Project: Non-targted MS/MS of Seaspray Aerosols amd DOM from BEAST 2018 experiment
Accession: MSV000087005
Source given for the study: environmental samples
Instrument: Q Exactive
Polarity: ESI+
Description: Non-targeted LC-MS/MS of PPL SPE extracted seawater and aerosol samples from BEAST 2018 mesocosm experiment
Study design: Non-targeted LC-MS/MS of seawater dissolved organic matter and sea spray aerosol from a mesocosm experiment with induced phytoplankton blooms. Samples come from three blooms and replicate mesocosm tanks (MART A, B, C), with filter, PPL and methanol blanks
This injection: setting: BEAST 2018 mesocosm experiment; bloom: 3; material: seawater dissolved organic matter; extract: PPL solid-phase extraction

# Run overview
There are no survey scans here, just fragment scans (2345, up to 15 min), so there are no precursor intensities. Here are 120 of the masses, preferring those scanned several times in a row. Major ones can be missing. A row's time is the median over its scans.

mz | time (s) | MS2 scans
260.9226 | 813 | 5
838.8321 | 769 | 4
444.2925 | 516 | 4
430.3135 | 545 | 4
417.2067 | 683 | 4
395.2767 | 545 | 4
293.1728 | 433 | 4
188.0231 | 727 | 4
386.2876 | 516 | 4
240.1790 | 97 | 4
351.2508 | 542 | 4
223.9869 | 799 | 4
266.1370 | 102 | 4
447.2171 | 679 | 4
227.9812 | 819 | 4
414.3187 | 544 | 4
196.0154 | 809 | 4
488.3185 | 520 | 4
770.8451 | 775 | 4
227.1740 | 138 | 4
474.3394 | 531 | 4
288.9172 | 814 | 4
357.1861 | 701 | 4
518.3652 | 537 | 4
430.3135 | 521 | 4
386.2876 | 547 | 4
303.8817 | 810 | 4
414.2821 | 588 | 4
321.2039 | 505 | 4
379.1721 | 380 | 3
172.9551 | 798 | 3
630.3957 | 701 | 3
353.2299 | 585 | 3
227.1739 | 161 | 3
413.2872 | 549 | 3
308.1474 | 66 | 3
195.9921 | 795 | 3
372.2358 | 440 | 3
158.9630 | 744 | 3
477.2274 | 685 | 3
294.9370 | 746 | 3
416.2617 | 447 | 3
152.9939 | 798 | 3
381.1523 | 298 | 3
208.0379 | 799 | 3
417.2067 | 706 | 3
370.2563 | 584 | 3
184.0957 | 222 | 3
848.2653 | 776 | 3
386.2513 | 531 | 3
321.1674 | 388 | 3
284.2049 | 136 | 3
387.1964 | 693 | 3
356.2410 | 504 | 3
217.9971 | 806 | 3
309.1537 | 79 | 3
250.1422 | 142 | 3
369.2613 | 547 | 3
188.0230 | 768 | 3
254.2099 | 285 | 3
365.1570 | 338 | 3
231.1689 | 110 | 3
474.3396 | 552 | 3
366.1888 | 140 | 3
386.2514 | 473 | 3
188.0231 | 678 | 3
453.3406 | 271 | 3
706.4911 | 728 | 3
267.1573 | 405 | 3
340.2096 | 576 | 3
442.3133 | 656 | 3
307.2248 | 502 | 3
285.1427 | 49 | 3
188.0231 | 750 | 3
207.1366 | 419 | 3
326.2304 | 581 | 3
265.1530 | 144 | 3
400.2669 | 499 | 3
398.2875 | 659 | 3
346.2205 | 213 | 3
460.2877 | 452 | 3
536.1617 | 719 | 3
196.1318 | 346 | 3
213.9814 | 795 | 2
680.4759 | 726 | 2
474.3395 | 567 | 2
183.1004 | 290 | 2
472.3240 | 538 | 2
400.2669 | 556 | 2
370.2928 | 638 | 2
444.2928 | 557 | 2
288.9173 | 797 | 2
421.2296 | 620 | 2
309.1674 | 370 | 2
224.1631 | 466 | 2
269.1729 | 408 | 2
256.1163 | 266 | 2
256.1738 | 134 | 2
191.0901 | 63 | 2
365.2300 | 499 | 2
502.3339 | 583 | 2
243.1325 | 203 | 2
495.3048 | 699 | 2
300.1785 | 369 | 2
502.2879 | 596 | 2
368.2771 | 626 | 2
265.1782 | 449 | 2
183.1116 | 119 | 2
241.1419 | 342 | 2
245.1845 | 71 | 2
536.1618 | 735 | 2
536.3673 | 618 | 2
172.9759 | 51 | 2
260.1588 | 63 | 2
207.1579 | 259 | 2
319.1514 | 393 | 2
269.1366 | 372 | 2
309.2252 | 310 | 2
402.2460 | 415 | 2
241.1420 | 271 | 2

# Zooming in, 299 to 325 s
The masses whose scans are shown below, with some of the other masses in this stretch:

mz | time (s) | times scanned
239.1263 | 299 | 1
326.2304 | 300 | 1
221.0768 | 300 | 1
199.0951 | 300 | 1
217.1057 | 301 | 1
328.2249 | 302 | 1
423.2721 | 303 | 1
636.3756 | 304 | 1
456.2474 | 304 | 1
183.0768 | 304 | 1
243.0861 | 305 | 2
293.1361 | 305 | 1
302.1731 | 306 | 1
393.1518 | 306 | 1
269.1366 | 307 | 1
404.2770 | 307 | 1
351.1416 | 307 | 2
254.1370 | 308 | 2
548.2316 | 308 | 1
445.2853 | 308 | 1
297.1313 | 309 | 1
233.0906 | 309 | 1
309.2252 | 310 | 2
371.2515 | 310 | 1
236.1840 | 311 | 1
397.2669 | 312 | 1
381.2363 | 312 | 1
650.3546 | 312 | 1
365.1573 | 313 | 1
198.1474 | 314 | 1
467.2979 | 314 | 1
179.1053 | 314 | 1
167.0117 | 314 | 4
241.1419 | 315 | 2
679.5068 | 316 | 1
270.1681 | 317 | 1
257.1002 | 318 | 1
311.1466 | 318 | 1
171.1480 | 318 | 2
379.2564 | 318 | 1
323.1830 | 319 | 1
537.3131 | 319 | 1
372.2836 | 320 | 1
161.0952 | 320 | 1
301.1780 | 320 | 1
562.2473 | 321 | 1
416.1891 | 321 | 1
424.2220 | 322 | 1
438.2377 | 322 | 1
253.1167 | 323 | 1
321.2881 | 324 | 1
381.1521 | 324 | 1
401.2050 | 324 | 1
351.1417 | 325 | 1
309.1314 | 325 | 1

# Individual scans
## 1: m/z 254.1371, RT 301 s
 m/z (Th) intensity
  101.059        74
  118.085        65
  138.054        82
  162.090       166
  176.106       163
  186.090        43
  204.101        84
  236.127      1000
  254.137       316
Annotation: C13H20NO4+; most likely C13H19NO4 as [M+H]+. No structure assigned. Confidence 0.98.
Assigned peaks: 254.137: C13H20NO4+ (precursor); 236.127: C13H18NO3+ (H2O lost); 204.101: C12H14NO2+; 186.090: C12H12NO+; 176.106: C11H14NO+ (C2H6O3 lost); 162.090: C10H12NO+ (C3H8O3 lost); 138.054: C7H8NO2+; 118.085: C5H12NO2+; 101.059: C5H9O2+

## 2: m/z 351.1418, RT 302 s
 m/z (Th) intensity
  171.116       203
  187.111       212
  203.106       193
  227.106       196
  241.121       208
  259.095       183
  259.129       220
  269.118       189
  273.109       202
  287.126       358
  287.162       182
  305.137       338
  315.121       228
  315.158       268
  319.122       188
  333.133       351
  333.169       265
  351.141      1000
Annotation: C18H23O7+; most likely C18H22O7 as [M+H]+. No structure assigned. Confidence 0.87.
Assigned peaks: 351.141: C18H23O7+ (precursor); 315.121: C18H19O5+ (2 H2O lost); 305.137: C17H21O5+ (CH2O2 lost); 287.126: C17H19O4+ (CH2O2 + H2O lost); 259.095: C15H15O4+ (C3H8O3 lost); 241.121: C16H17O2+; 227.106: C15H15O2+; 203.106: C13H15O2+; 187.111: C13H15O+; 171.116: C13H15+

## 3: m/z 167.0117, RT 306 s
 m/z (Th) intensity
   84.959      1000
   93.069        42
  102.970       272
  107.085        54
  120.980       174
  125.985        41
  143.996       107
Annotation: Likely inorganic or metal-containing ion. Confidence 0.80.

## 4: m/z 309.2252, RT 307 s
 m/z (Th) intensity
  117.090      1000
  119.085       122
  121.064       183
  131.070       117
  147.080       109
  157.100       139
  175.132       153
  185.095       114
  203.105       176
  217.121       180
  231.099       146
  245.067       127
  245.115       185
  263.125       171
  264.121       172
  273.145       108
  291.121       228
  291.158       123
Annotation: C15H33O6+; most likely C15H32O6 as [M+H]+. No structure assigned.

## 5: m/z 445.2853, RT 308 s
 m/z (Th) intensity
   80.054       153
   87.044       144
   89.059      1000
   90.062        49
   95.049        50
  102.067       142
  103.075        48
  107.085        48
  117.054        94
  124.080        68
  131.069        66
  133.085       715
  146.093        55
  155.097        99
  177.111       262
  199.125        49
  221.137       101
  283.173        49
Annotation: Low-mass fragments fit 133.085 C6H13O3+, 131.069 C6H11O3+, 117.054 C5H9O3+, 95.049 C6H7O+, 89.059 C4H9O2+, 87.044 C4H7O2+. No formula scored well. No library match.

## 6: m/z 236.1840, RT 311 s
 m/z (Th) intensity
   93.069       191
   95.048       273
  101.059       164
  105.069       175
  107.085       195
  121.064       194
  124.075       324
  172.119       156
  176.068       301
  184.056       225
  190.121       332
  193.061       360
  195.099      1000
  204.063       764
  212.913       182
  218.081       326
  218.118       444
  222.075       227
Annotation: No formula scored well. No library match.

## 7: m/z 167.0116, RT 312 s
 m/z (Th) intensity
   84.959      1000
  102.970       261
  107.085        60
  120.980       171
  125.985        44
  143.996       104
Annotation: Likely inorganic or metal-containing ion. Confidence 0.80.

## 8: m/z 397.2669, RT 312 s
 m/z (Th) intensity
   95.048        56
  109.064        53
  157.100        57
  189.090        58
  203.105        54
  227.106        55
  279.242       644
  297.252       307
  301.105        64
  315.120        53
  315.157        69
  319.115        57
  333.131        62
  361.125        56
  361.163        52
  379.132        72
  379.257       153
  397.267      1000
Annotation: C21H37N2O5+; most likely C21H36N2O5 as [M+H]+. No structure assigned. This scan alone may not settle the call. Confidence 0.80.
Assigned peaks: 397.267: C21H37N2O5+ (precursor); 379.257: C21H35N2O4+ (H2O lost); 297.252: C17H33N2O2+; 279.242: C17H31N2O+; 203.105: C13H15O2+; 189.090: C12H13O2+; 157.100: C12H13+; 109.064: C7H9O+; 95.048: C6H7O+

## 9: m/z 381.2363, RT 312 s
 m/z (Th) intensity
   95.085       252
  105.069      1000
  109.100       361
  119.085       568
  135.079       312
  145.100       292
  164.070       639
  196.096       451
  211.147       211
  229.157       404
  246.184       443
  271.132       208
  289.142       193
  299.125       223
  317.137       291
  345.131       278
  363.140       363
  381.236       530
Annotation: Low-mass fragments fit 145.100 C11H13+, 135.079 C9H11O+, 119.085 C9H11+, 109.100 C8H13+, 105.069 C8H9+, 95.085 C7H11+. Candidate ion formulas, none certain: C20H33N2O5+ 0.21. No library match.

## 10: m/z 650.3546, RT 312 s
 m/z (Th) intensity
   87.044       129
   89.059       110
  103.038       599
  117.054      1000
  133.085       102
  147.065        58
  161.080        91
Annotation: [M+NH4]+ of C27H52O16; best candidate, uncertain: COC(=O)COCCOCCOCCOCCOCCOCCOCCOCCOCCOCCOCCOCC(=O)O. Confidence 0.70.
Possible structures for C27H52O16 [M+NH4]+ (probability): COC(=O)COCCOCCOCCOCCOCCOCCOCCOCCOCCOCCOCCOCC(=O)O, p=0.70; something else, p=0.30
Assigned peaks: 161.080: C7H13O4+; 147.065: C6H11O4+; 133.085: C6H13O3+; 117.054: C5H9O3+; 103.038: C4H7O3+; 89.059: C4H9O2+; 87.044: C4H7O2+

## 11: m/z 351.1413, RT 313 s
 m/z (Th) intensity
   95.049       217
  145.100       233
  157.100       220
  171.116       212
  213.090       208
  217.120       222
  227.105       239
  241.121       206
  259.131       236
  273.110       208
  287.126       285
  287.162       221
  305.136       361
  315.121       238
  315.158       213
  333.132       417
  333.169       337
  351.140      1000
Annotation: C18H23O7+; most likely C18H22O7 as [M+H]+. No structure assigned. Confidence 0.85.
Possible structures for C18H22O7 [M+H]+ (probability): CC1C(=O)OC2CC34C5CC(C(C)(C)C)C3C(=O)OC4(C(=O)O5)C21O, p=0.06; CCc1oc(=O)cc2c1CC1OC(=O)C3(C)C(O)C(O)C(O)C2(C)C13, p=0.05; something else, p=0.89
Assigned peaks: 351.140: C18H23O7+ (precursor); 333.132: C18H21O6+ (H2O lost); 315.121: C18H19O5+ (2 H2O lost); 305.136: C17H21O5+ (CH2O2 lost); 287.126: C17H19O4+ (CH2O2 + H2O lost); 273.110: C16H17O4+ (C2H6O3 lost); 259.131: C16H19O3+ (C2H4O4 lost); 241.121: C16H17O2+; 227.105: C15H15O2+; 217.120: C14H17O2+; 213.090: C14H13O2+; 171.116: C13H15+; 157.100: C12H13+; 145.100: C11H13+; 95.049: C6H7O+

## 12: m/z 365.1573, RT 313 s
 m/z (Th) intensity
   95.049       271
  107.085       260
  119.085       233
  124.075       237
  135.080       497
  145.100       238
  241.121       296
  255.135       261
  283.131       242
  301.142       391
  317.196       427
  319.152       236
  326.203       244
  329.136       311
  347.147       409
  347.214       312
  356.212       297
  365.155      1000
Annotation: C19H25O7+; most likely C19H24O7 as [M+H]+. No structure assigned. Confidence 0.87.
Assigned peaks: 365.155: C19H25O7+ (precursor); 347.147: C19H23O6+ (H2O lost); 329.136: C19H21O5+ (2 H2O lost); 319.152: C18H23O5+ (CH2O2 lost); 301.142: C18H21O4+ (CH2O2 + H2O lost); 283.131: C18H19O3+; 241.121: C16H17O2+; 145.100: C11H13+; 135.080: C9H11O+; 119.085: C9H11+; 107.085: C8H11+; 95.049: C6H7O+

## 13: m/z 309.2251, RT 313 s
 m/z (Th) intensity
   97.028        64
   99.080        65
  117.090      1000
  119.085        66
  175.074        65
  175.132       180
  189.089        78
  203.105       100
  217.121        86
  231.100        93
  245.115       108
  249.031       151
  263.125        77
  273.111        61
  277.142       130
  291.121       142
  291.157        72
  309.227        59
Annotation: [M+H]+ of C15H32O6; a weak lead is PPG (5), CC(O)COC(C)COC(C)COC(C)COC(C)CO or something close to it. Confidence 0.55.
Assigned peaks: 309.227: C15H33O6+ (precursor); 175.132: C9H19O3+; 119.085: C9H11+; 117.090: C6H13O2+; 99.080: C6H11O+; 97.028: C5H5O2+

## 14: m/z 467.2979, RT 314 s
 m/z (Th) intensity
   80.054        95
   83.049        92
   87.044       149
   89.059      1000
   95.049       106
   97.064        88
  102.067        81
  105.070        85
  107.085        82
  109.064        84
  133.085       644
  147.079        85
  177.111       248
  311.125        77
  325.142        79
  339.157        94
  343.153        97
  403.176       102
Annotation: Best ion formula, uncertain: C26H43O7+. Confidence 0.58.
Assigned peaks: 147.079: C10H11O+; 109.064: C7H9O+; 107.085: C8H11+; 105.070: C8H9+; 97.064: C6H9O+; 95.049: C6H7O+; 87.044: C4H7O2+; 83.049: C5H7O+

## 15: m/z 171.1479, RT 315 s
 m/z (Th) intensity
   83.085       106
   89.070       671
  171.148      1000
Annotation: C9H19N2O+; most likely C9H18N2O as [M+H]+. No structure assigned. Confidence 0.93.
Possible structures for C9H18N2O [M+H]+ (probability): 2-amino-N-cyclohexylpropanamide, CC(N)C(=O)NC1CCCCC1, p=0.08; 2-(methylamino)-N-(1-methylcyclopentyl)acetamide, CNCC(=O)NC1(C)CCCC1, p=0.04; 1-Cyclohexyl-3-ethylurea, CCNC(=O)NC1CCCCC1, p=0.04; something else, p=0.84
Assigned peaks: 171.148: C9H19N2O+ (precursor); 89.070: C3H9N2O+ (C6H10 lost); 83.085: C6H11+ (C3H8N2O lost)

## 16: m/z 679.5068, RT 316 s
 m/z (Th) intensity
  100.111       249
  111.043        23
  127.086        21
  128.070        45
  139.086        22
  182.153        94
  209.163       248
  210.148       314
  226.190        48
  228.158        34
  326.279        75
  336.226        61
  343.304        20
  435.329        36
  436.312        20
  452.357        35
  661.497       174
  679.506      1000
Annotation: [M+H]+ of C36H66N6O6; a weak lead is O=C1CCCCC(=O)NCCCCCCNC(=O)CCCCC(=O)NCCCCCCNC(=O)CCCCC(=O)NCCCCCCN1 or something close to it. Confidence 0.51.
Possible structures for C36H66N6O6 [M+H]+ (probability): O=C1CCCCC(=O)NCCCCCCNC(=O)CCCCC(=O)NCCCCCCNC(=O)CCCCC(=O)NCCCCCCN1, p=0.35; something else, p=0.65
Assigned peaks: 679.506: C36H67N6O6+ (precursor); 661.497: C36H65N6O5+ (H2O lost); 452.357: C24H46N5O3+; 436.312: C19H42N5O6+; 435.329: C24H43N4O3+; 343.304: C18H39N4O2+; 336.226: C18H30N3O3+; 326.279: C18H36N3O2+; 228.158: C12H22NO3+; 226.190: C12H24N3O+; 210.148: C12H20NO2+; 209.163: C12H21N2O+; 182.153: C11H20NO+; 139.086: C7H11N2O+; 128.070: C6H10NO2+; 127.086: C6H11N2O+; 111.043: C6H7O2+; 100.111: C6H14N+

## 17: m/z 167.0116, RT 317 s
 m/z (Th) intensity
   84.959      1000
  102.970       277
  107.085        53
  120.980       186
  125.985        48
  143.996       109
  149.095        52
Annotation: Likely inorganic or metal-containing ion. Confidence 0.80.

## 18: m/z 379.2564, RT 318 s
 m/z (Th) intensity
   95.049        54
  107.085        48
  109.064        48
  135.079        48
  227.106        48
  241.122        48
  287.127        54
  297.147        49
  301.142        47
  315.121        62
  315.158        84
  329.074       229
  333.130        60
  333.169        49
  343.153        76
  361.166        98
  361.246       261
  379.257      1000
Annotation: Best ion formula, uncertain: C21H35N2O4+. Another ion of the same compound would help confirm this.

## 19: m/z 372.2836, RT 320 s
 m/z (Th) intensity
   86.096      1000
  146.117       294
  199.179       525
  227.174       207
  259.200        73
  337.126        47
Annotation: C19H38N3O4+; most likely C19H37N3O4 as [M+H]+. No structure assigned. Confidence 0.97.
Assigned peaks: 259.200: C13H27N2O3+; 227.174: C12H23N2O2+; 199.179: C11H23N2O+; 146.117: C7H16NO2+; 86.096: C5H12N+

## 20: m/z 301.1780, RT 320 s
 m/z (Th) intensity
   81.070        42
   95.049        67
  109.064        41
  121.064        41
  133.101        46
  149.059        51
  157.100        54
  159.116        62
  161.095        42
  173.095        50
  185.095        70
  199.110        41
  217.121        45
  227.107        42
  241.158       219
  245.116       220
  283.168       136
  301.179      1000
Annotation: The ion is C19H25O3+. Confidence 0.99.
Assigned peaks: 301.179: C19H25O3+ (precursor); 283.168: C19H23O2+ (H2O lost); 245.116: C15H17O3+ (C4H8 lost); 241.158: C17H21O+ (C2H4O2 lost); 217.121: C14H17O2+ (C5H8O lost); 199.110: C14H15O+; 185.095: C13H13O+; 173.095: C12H13O+; 161.095: C11H13O+; 159.116: C12H15+; 157.100: C12H13+; 149.059: C9H9O2+; 133.101: C10H13+; 121.064: C8H9O+; 109.064: C7H9O+; 95.049: C6H7O+; 81.070: C6H9+

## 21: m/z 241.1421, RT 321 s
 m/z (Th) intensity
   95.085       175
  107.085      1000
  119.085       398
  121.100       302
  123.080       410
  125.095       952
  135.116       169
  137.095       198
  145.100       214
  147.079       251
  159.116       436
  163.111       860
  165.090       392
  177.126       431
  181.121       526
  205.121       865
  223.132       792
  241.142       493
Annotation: C13H21O4+; most likely C13H20O4 as [M+H]+. No structure assigned. Confidence 0.86.
Assigned peaks: 241.142: C13H21O4+ (precursor); 223.132: C13H19O3+ (H2O lost); 205.121: C13H17O2+ (2 H2O lost); 181.121: C11H17O2+ (C2H4O2 lost); 177.126: C12H17O+ (CH2O2 + H2O lost); 165.090: C10H13O2+ (C3H8O2 lost); 163.111: C11H15O+ (C2H6O3 lost); 159.116: C12H15+; 147.079: C10H11O+; 145.100: C11H13+; 137.095: C9H13O+; 135.116: C10H15+; 125.095: C8H13O+; 123.080: C8H11O+; 121.100: C9H13+; 119.085: C9H11+; 107.085: C8H11+; 95.085: C7H11+

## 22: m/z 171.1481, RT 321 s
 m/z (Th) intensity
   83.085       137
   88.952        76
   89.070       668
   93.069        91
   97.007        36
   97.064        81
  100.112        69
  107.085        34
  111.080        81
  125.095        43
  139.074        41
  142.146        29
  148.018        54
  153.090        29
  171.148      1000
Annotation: C9H19N2O+; most likely C9H18N2O as [M+H]+. No structure assigned. Confidence 0.88.
Possible structures for C9H18N2O [M+H]+ (probability): 2-amino-N-cyclohexylpropanamide, CC(N)C(=O)NC1CCCCC1, p=0.07; 2-(methylamino)-N-(1-methylcyclopentyl)acetamide, CNCC(=O)NC1(C)CCCC1, p=0.04; 1-Cyclohexyl-3-ethylurea, CCNC(=O)NC1CCCCC1, p=0.04; something else, p=0.85
Assigned peaks: 171.148: C9H19N2O+ (precursor); 125.095: C8H13O+ (CH6N2 lost); 111.080: C7H11O+ (C2H8N2 lost); 107.085: C8H11+; 100.112: C6H14N+ (C3H5NO lost); 97.064: C6H9O+ (C3H10N2 lost); 93.069: C7H9+; 89.070: C3H9N2O+ (C6H10 lost); 83.085: C6H11+ (C3H8N2O lost)

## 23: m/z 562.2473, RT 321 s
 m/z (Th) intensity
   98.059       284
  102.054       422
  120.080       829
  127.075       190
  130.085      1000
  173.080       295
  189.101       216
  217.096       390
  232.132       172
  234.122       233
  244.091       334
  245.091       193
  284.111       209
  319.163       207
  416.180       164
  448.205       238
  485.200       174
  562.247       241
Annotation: C26H36N5O9+; most likely C26H35N5O9 as [M+H]+. No structure assigned. Confidence 0.95.
Assigned peaks: 562.247: C26H36N5O9+ (precursor); 485.200: C24H29N4O7+ (C2H7NO2 lost); 448.205: C22H30N3O7+; 416.180: C21H26N3O6+; 319.163: C17H23N2O4+; 284.111: C13H18NO6+; 245.091: C13H13N2O3+; 244.091: C9H14N3O5+; 234.122: C12H16N3O2+; 232.132: C14H18NO2+; 217.096: C12H13N2O2+; 189.101: C11H13N2O+; 173.080: C8H13O4+; 130.085: C6H12NO2+; 127.075: C7H11O2+; 120.080: C8H10N+; 102.054: C4H8NO2+; 98.059: C5H8NO+

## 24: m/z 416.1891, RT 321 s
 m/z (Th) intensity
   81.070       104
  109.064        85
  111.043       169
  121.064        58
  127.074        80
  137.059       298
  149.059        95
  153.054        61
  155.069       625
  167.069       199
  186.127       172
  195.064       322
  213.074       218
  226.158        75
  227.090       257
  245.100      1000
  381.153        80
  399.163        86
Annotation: C19H30NO9+; most likely C19H26O9 as [M+NH4]+. No structure assigned. Confidence 0.99.
Assigned peaks: 399.163: C19H27O9+ (NH3 lost); 381.153: C19H25O8+ (H2O + NH3 lost); 245.100: C11H17O6+; 227.090: C11H15O5+; 226.158: C16H20N+; 213.074: C10H13O5+; 195.064: C10H11O4+; 186.127: C13H16N+; 167.069: C9H11O3+; 155.069: C8H11O3+; 153.054: C8H9O3+; 149.059: C9H9O2+; 137.059: C8H9O2+; 127.074: C7H11O2+; 121.064: C8H9O+; 111.043: C6H7O2+; 109.064: C7H9O+; 81.070: C6H9+

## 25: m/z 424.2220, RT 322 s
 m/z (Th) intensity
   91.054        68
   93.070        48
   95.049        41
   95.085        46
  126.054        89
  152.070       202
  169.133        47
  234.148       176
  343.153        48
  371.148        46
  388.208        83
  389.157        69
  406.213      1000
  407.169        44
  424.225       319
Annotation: C23H35ClNO4+; most likely C23H34ClNO4 as [M+H]+. No structure assigned. This scan alone may not settle the call. Confidence 0.84.
Assigned peaks: 424.225: C23H35ClNO4+ (precursor); 406.213: C23H33ClNO3+ (H2O lost); 234.148: C14H20NO2+; 152.070: C8H10NO2+; 126.054: C6H8NO2+; 95.085: C7H11+; 95.049: C6H7O+; 93.070: C7H9+; 91.054: C7H7+

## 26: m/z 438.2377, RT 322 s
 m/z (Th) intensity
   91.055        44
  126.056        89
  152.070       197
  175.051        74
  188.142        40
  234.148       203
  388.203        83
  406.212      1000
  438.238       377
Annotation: Precursor loses CH4O to 406.212. Low-mass fragments fit 152.070 C8H10NO2+. No formula scored well. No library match.

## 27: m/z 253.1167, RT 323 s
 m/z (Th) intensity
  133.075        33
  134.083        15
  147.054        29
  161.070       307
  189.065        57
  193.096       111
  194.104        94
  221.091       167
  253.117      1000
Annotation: C12H17N2O4+; most likely C12H16N2O4 as [M+H]+. No structure assigned. Confidence 0.99.
Possible structures for C12H16N2O4 [M+H]+ (probability): methyl 3-[5-(3-methoxy-3-oxopropyl)pyrazin-2-yl]propanoate, COC(=O)CCc1cnc(CCC(=O)OC)cn1, p=0.11; something else, p=0.89
Assigned peaks: 253.117: C12H17N2O4+ (precursor); 221.091: C11H13N2O3+ (CH4O lost); 194.104: C10H14N2O2+•; 193.096: C10H13N2O2+ (C2H4O2 lost); 189.065: C10H9N2O2+; 161.070: C9H9N2O+ (C3H8O3 lost); 147.054: C8H7N2O+; 133.075: C8H9N2+

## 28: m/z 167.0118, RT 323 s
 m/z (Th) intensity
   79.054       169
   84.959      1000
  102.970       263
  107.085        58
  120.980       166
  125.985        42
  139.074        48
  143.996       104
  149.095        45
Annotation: Likely inorganic or metal-containing ion. Confidence 0.80.

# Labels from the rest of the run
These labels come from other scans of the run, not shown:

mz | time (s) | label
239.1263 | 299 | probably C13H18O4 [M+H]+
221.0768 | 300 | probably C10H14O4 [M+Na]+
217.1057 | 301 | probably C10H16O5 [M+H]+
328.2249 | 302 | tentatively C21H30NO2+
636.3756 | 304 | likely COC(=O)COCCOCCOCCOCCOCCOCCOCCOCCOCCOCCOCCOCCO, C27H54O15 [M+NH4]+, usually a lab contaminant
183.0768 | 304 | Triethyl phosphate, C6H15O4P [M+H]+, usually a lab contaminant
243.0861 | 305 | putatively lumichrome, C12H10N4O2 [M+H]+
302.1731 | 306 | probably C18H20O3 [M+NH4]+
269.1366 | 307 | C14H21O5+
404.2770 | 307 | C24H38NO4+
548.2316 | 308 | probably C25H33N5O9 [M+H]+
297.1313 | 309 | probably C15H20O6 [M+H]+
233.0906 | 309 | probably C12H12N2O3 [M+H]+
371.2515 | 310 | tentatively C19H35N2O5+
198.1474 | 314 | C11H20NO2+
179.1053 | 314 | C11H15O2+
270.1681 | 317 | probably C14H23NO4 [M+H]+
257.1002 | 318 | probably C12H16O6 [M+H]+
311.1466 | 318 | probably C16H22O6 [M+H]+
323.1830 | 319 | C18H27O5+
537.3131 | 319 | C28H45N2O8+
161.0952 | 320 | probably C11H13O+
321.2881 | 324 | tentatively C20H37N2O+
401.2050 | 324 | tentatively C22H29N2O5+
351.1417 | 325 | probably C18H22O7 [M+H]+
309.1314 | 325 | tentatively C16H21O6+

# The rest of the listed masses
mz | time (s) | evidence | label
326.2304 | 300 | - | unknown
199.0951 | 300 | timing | probably [M+H]+ of the molecule that gives 221.0768 (C10H14O4)
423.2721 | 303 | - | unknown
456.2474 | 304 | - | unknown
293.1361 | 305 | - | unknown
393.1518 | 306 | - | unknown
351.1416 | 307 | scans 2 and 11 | probably C18H22O7 [M+H]+
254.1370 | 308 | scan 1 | probably C13H19NO4 [M+H]+
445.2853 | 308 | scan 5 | unknown
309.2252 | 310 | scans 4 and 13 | tentatively PPG (5) or an isomer, C15H32O6 [M+H]+, usually a lab contaminant
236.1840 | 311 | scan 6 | unknown
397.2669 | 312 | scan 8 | probably C21H36N2O5 [M+H]+
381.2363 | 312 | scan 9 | unknown
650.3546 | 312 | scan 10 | tentatively COC(=O)COCCOCCOCCOCCOCCOCCOCCOCCOCCOCCOCCOCC(=O)O, C27H52O16 [M+NH4]+, usually a lab contaminant
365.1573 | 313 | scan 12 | probably C19H24O7 [M+H]+
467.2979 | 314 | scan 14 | tentatively C26H43O7+
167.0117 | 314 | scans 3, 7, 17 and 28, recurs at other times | probably an inorganic or metal-containing ion (perhaps background, or a peak's tail)
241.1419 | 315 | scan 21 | probably C13H20O4 [M+H]+
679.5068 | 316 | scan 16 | tentatively O=C1CCCCC(=O)NCCCCCCNC(=O)CCCCC(=O)NCCCCCCNC(=O)CCCCC(=O)NCCCCCCN1 or an isomer, C36H66N6O6 [M+H]+, usually a lab contaminant
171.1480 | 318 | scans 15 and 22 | probably C9H18N2O [M+H]+
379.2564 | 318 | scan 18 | tentatively C21H35N2O4+
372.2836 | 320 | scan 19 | probably C19H37N3O4 [M+H]+
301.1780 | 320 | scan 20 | C19H25O3+
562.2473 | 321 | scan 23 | probably C26H35N5O9 [M+H]+
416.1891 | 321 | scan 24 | probably C19H26O9 [M+NH4]+
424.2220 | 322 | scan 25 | probably C23H34ClNO4 [M+H]+
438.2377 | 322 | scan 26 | unknown
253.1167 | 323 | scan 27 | probably C12H16N2O4 [M+H]+
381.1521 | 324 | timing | probably [M+H-H2O]+ of the molecule that gives 416.1891 (C19H26O9)

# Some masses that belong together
- At 300 s, 2 masses probably come from one molecule, C10H14O4: 221.0768 [M+Na]+ and 199.0951 [M+H]+.
- At 321 s, 2 masses probably come from one molecule, C19H26O9: 416.1891 [M+NH4]+ and 381.1521 [M+H-H2O]+.